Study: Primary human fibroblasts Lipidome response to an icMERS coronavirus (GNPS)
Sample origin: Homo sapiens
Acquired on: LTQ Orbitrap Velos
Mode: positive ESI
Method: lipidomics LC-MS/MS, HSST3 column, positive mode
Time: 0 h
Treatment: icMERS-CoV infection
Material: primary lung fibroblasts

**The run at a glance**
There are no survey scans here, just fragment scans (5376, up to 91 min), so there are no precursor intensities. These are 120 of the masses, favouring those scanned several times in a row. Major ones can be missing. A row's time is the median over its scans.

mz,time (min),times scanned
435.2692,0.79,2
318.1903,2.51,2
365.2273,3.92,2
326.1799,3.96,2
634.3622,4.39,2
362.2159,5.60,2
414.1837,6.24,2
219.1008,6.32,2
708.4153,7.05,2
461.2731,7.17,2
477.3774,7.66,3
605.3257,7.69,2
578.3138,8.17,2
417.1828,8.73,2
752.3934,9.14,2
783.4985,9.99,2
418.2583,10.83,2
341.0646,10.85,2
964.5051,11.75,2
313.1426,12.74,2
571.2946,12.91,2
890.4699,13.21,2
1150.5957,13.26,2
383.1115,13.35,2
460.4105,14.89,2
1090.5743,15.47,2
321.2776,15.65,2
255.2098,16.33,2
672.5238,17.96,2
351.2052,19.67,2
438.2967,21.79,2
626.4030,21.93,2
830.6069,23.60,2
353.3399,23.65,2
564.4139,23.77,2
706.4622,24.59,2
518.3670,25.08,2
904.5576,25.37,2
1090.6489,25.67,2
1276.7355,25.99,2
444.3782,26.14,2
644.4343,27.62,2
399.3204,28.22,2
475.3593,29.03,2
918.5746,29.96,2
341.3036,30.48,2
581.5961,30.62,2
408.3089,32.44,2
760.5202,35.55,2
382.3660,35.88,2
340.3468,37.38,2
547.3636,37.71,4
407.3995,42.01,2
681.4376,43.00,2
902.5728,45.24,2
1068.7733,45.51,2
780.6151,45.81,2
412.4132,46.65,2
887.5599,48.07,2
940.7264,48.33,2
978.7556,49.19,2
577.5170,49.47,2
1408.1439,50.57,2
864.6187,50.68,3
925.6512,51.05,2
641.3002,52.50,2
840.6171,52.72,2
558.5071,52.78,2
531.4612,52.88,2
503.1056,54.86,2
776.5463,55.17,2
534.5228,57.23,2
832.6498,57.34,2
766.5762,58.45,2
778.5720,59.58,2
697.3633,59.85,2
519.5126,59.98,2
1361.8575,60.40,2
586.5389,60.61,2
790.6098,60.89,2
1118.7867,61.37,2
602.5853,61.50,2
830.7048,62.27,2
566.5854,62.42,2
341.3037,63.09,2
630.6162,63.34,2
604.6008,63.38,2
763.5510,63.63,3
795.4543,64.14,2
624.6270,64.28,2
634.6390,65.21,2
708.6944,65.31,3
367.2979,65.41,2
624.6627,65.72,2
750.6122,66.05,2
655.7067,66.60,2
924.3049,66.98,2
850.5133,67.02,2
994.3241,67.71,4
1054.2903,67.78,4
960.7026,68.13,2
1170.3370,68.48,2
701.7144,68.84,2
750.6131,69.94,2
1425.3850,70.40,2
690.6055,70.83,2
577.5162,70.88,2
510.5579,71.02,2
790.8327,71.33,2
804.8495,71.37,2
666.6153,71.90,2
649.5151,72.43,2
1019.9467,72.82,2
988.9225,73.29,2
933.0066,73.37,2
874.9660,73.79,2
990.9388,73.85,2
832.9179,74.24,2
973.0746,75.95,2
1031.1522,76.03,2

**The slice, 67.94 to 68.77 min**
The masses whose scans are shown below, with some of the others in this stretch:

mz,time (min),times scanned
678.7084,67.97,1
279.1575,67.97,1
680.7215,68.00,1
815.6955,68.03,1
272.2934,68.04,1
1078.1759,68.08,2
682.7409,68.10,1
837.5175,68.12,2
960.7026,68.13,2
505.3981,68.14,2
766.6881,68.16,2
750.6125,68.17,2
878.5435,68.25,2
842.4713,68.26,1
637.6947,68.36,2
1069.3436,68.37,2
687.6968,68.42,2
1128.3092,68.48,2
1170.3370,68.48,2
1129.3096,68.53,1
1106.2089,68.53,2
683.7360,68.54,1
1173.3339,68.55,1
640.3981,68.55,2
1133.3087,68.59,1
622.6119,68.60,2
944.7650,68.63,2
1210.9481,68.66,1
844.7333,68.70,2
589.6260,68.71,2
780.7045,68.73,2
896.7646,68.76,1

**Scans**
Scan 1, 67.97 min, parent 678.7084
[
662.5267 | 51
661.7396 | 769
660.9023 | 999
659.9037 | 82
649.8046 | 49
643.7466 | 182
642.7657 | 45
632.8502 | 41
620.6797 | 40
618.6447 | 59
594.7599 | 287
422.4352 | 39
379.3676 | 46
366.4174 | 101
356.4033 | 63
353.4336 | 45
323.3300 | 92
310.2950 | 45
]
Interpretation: Reads as inorganic or metal-containing ion.

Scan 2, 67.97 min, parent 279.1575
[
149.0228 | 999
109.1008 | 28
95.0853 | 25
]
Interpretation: [M+H]+, C16H22O4, CCCCOC(=O)c1ccccc1C(=O)OCCCC, Dibutyl phthalate [level 2] No standard was run, so an isomer is possible. Class: Benzenoids > Benzene and substituted derivatives.
Peaks:
149.0228: C8H5O3+
109.1008: C8H13+
95.0853: C7H11+

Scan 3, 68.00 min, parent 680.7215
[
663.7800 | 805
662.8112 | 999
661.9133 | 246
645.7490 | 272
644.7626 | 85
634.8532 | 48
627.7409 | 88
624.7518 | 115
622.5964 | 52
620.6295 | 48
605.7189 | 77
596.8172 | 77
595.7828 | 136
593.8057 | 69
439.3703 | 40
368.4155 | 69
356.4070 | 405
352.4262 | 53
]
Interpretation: Reads as inorganic or metal-containing ion.

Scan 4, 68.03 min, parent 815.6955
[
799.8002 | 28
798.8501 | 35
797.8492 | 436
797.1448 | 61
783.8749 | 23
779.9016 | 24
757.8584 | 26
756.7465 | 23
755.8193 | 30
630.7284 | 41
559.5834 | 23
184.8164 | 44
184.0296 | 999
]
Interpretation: A weak lead: SM 42:1;O2, C47H96N2O6P, [M]+. This scan alone may not settle the call.

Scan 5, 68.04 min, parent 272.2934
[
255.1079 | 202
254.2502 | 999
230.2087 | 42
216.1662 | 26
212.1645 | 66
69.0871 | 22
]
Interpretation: Ion formula C17H38NO+; adduct and structure open. This scan alone may not settle the call. Some main peaks are unassigned, so the spectrum may be mixed.

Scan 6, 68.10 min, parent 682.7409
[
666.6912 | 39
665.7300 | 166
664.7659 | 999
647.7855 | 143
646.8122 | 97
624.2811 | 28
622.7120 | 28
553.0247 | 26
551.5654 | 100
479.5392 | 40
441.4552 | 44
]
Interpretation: Reads as inorganic or metal-containing ion.

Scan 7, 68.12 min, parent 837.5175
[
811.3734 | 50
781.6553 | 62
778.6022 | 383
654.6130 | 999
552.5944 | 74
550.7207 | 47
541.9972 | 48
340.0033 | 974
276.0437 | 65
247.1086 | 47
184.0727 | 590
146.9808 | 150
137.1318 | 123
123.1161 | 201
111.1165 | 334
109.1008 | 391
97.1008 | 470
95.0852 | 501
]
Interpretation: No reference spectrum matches. No formula scored well. Small ions: 137.1318 C10H17+, 123.1161 C9H15+, 111.1165 C8H15+, 109.1008 C8H13+, 97.1008 C7H13+, 95.0852 C7H11+.

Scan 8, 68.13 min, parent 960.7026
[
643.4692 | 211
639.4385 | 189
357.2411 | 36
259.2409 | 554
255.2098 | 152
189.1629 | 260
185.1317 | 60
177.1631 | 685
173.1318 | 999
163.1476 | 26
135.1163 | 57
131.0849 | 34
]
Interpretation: Ion formula probably C63H94NO6+.
Peaks:
643.4692: C43H63O4+
639.4385: C43H59O4+
259.2409: C19H31+
255.2098: C19H27+
189.1629: C14H21+
185.1317: C14H17+
177.1631: C13H21+
173.1318: C13H17+
135.1163: C10H15+

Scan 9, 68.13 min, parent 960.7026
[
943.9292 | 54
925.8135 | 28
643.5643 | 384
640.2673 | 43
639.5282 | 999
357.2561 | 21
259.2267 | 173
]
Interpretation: Ion formula probably C63H94NO6+. This scan alone may not settle the call.

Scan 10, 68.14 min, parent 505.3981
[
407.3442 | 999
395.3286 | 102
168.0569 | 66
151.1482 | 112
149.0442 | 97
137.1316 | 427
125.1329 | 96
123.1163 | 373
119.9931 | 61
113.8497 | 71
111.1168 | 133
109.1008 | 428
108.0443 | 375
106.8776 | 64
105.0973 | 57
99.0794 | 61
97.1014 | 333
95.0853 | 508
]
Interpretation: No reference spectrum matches. Formula candidates: C28H58O5P+ 0.10. Small ions: 151.1482 C11H19+, 149.0442 C5H9O5+, 137.1316 C10H17+, 123.1163 C9H15+, 111.1168 C8H15+, 109.1008 C8H13+, 108.0443 C6H6NO+, 97.1014 C7H13+, 95.0853 C7H11+.

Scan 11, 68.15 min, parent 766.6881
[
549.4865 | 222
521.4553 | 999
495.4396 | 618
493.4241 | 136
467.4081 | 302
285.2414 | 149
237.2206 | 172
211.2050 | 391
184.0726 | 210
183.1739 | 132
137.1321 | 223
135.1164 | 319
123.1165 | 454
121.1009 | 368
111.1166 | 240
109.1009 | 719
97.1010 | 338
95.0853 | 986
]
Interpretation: Level 3: TG 44:1 | C47H88O6 | [M+NH4]+.
Peaks:
549.4865: C35H65O4+
521.4553: C33H61O4+
495.4396: C31H59O4+
493.4241: C31H57O4+
467.4081: C29H55O4+
285.2414: C17H33O3+
237.2206: C16H29O+
211.2050: C14H27O+
183.1739: C12H23O+
137.1321: C10H17+
135.1164: C10H15+
123.1165: C9H15+
121.1009: C9H13+
111.1166: C8H15+
109.1009: C8H13+
97.1010: C7H13+
95.0853: C7H11+

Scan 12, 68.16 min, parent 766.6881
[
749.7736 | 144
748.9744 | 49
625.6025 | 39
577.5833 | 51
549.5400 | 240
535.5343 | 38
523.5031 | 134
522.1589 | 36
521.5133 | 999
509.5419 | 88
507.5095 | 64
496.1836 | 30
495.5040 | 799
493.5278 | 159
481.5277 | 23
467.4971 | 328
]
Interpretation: Ion formula C47H92NO6+; adduct and structure open. This scan alone may not settle the call.

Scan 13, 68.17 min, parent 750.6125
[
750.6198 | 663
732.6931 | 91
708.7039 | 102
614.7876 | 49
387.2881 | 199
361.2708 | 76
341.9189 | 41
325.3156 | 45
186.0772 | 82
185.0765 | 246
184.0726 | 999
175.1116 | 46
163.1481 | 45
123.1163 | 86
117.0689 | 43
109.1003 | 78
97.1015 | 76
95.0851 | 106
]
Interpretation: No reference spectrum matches. No formula scored well. Small ions: 123.1163 C9H15+, 109.1003 C8H13+, 97.1015 C7H13+, 95.0851 C7H11+.

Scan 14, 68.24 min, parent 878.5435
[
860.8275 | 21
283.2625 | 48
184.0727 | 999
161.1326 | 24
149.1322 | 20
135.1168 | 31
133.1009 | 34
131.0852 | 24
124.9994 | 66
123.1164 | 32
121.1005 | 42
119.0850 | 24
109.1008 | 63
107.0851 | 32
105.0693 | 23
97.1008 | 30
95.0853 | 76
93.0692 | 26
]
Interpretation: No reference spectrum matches. No formula scored well. Small ions: 109.1008 C8H13+, 95.0853 C7H11+.

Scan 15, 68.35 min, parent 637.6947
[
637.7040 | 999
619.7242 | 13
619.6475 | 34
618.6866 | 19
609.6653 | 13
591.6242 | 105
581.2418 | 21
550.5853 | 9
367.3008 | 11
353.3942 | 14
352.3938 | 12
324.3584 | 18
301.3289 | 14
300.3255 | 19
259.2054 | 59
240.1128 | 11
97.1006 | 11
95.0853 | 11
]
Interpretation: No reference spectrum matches. No formula scored well. Mass differences fit C2H4 to 609.6653. Small ions: 97.1006 C7H13+, 95.0853 C7H11+.

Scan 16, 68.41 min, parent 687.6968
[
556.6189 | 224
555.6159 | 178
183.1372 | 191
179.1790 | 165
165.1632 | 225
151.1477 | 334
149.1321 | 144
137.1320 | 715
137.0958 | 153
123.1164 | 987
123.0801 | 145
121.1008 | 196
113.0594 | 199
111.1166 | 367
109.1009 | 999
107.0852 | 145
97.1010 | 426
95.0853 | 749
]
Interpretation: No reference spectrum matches. Formula candidates: C47H91O2+ 0.41. Small ions: 165.1632 C12H21+, 151.1477 C11H19+, 149.1321 C11H17+, 137.1320 C10H17+, 137.0958 C9H13O+, 123.1164 C9H15+, 123.0801 C8H11O+, 121.1008 C9H13+, 113.0594 C6H9O2+, 111.1166 C8H15+, 109.1009 C8H13+, 107.0852 C8H11+, 97.1010 C7H13+, 95.0853 C7H11+.

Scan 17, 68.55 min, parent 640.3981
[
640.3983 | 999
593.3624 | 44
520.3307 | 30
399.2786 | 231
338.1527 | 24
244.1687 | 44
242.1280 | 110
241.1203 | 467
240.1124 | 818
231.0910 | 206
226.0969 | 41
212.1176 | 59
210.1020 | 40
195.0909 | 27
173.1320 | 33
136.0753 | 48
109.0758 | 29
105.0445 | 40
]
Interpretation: Tentatively CCCCCCCCCCCCc1ccc(Nc2ccc3ccccc3c2N=Nc2cc(C)c(N=Nc3ccccc3)cc2OC)cc1 or a related isomer (C42H49N5O, [M+H]+). Class: Naphthalenes.
Structure candidates for C42H49N5O [M+H]+, most likely first:
CCCCCCCCCCCCc1ccc(Nc2ccc3ccccc3c2N=Nc2cc(C)c(N=Nc3ccccc3)cc2OC)cc1 (0.27)
not listed (0.73)
Peaks:
640.3983: precursor
593.3624: C41H45N4+ (loss of CH5NO)
399.2786: C28H35N2+
244.1687: C16H22NO+
242.1280: C14H16N3O+
241.1203: C14H15N3O+•
240.1124: C14H14N3O+
231.0910: C16H11N2+
226.0969: C13H12N3O+
212.1176: C13H14N3+
210.1020: C13H12N3+
173.1320: C13H17+
136.0753: C8H10NO+
105.0445: C6H5N2+

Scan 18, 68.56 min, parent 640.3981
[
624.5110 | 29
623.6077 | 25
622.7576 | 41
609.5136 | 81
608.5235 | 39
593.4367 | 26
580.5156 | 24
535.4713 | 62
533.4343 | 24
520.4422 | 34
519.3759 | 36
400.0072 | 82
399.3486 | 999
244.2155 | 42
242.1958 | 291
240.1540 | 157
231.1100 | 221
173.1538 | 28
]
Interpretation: Ion formula C42H50N5O+; adduct and structure open. This scan alone may not settle the call.

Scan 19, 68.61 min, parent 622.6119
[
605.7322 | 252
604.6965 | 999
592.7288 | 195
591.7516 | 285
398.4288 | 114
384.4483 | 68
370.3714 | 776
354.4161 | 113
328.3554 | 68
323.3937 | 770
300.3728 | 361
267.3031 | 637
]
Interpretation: Ion formula probably C40H80NO3+. This scan alone may not settle the call.

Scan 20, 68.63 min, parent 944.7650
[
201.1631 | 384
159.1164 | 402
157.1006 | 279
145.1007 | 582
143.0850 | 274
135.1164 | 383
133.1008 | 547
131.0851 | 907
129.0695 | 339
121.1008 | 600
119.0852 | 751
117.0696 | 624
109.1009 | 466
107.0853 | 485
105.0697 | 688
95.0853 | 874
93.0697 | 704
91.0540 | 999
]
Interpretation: Ion C61H102NO6+, likely [M+NH4]+ of C61H98O6; structure open. Class: Glycerolipids.
Peaks:
201.1631: C15H21+
159.1164: C12H15+
157.1006: C12H13+
145.1007: C11H13+
143.0850: C11H11+
135.1164: C10H15+
133.1008: C10H13+
131.0851: C10H11+
129.0695: C10H9+
121.1008: C9H13+
119.0852: C9H11+
117.0696: C9H9+
109.1009: C8H13+
107.0853: C8H11+
105.0697: C8H9+
95.0853: C7H11+
93.0697: C7H9+
91.0540: C7H7+

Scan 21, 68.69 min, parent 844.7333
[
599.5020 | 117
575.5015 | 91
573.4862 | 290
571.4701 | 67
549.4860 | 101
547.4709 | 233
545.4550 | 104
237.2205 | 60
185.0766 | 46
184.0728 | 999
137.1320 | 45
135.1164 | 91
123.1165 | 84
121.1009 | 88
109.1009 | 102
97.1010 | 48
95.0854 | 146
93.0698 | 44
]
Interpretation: Lipid: TG 50:4 (C53H94O6, [M+NH4]+).
Peaks:
599.5020: C39H67O4+
575.5015: C37H67O4+
573.4862: C37H65O4+
571.4701: C37H63O4+
549.4860: C35H65O4+
547.4709: C35H63O4+
545.4550: C35H61O4+
237.2205: C16H29O+
137.1320: C10H17+
135.1164: C10H15+
123.1165: C9H15+
121.1009: C9H13+
109.1009: C8H13+
97.1010: C7H13+
95.0854: C7H11+
93.0698: C7H9+

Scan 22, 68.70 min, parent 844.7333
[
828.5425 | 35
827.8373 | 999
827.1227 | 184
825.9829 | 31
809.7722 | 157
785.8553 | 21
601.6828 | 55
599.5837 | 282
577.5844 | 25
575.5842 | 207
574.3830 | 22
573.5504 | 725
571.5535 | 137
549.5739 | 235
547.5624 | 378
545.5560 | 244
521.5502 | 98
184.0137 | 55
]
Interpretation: Ion formula C53H98NO6+; adduct and structure open. This scan alone may not settle the call.

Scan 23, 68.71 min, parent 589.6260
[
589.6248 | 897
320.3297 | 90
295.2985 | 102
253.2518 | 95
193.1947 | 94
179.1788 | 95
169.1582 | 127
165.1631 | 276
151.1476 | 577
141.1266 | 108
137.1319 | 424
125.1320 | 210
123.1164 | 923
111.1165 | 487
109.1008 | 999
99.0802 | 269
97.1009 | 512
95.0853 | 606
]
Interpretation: Ion formula probably C41H81O+.
Peaks:
589.6248: precursor
295.2985: C20H39O+
253.2518: C17H33O+
193.1947: C14H25+
179.1788: C13H23+
169.1582: C11H21O+
165.1631: C12H21+
151.1476: C11H19+
141.1266: C9H17O+
137.1319: C10H17+
125.1320: C9H17+
123.1164: C9H15+
111.1165: C8H15+
109.1008: C8H13+
99.0802: C6H11O+
97.1009: C7H13+
95.0853: C7H11+

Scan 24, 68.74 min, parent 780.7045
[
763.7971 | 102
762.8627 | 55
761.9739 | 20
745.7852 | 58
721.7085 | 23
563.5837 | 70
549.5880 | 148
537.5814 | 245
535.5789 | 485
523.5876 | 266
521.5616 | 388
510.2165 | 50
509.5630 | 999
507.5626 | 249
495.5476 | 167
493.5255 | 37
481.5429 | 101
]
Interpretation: Ion formula C48H94NO6+; adduct and structure open. Class: Glycerolipids. This scan alone may not settle the call.
Peaks:
535.5789: C37H75O+
509.5630: C35H73O+
495.5476: C34H71O+

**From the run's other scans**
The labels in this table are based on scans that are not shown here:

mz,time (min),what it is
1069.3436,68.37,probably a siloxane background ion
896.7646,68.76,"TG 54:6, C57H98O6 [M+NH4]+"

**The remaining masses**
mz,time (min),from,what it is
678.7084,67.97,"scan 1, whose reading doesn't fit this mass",unlabelled
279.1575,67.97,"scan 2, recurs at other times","putatively Dibutyl phthalate or an isomer, C16H22O4 [M+H]+, usually a lab contaminant (perhaps background, or a peak's tail)"
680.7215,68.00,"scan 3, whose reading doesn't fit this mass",unlabelled
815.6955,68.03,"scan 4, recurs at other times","tentatively SM 42:1;O2, C47H96N2O6P [M]+ (perhaps background, or a peak's tail)"
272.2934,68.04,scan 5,probably C17H38NO+ (the spectrum may be mixed)
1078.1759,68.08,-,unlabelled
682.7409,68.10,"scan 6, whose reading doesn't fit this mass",unlabelled
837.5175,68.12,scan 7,unlabelled
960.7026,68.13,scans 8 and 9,tentatively C63H94NO6+
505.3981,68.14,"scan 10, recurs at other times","unlabelled (perhaps background, or a peak's tail)"
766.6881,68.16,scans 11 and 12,"TG 44:1, C47H88O6 [M+NH4]+"
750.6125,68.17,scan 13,unlabelled
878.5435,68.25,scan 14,unlabelled
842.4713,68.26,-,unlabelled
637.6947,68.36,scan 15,unlabelled
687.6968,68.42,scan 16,unlabelled
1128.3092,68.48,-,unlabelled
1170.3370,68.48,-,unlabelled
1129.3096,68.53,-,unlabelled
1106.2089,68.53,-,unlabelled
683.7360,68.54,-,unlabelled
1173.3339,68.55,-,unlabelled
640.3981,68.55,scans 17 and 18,"tentatively CCCCCCCCCCCCc1ccc(Nc2ccc3ccccc3c2N=Nc2cc(C)c(N=Nc3ccccc3)cc2OC)cc1 or an isomer, C42H49N5O [M+H]+, usually a lab contaminant"
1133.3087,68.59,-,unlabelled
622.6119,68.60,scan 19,tentatively C40H80NO3+
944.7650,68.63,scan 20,probably C61H98O6 [M+NH4]+
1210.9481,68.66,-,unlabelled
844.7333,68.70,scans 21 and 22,"TG 50:4, C53H94O6 [M+NH4]+"
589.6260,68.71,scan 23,tentatively C41H81O+
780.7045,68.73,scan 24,probably C48H94NO6+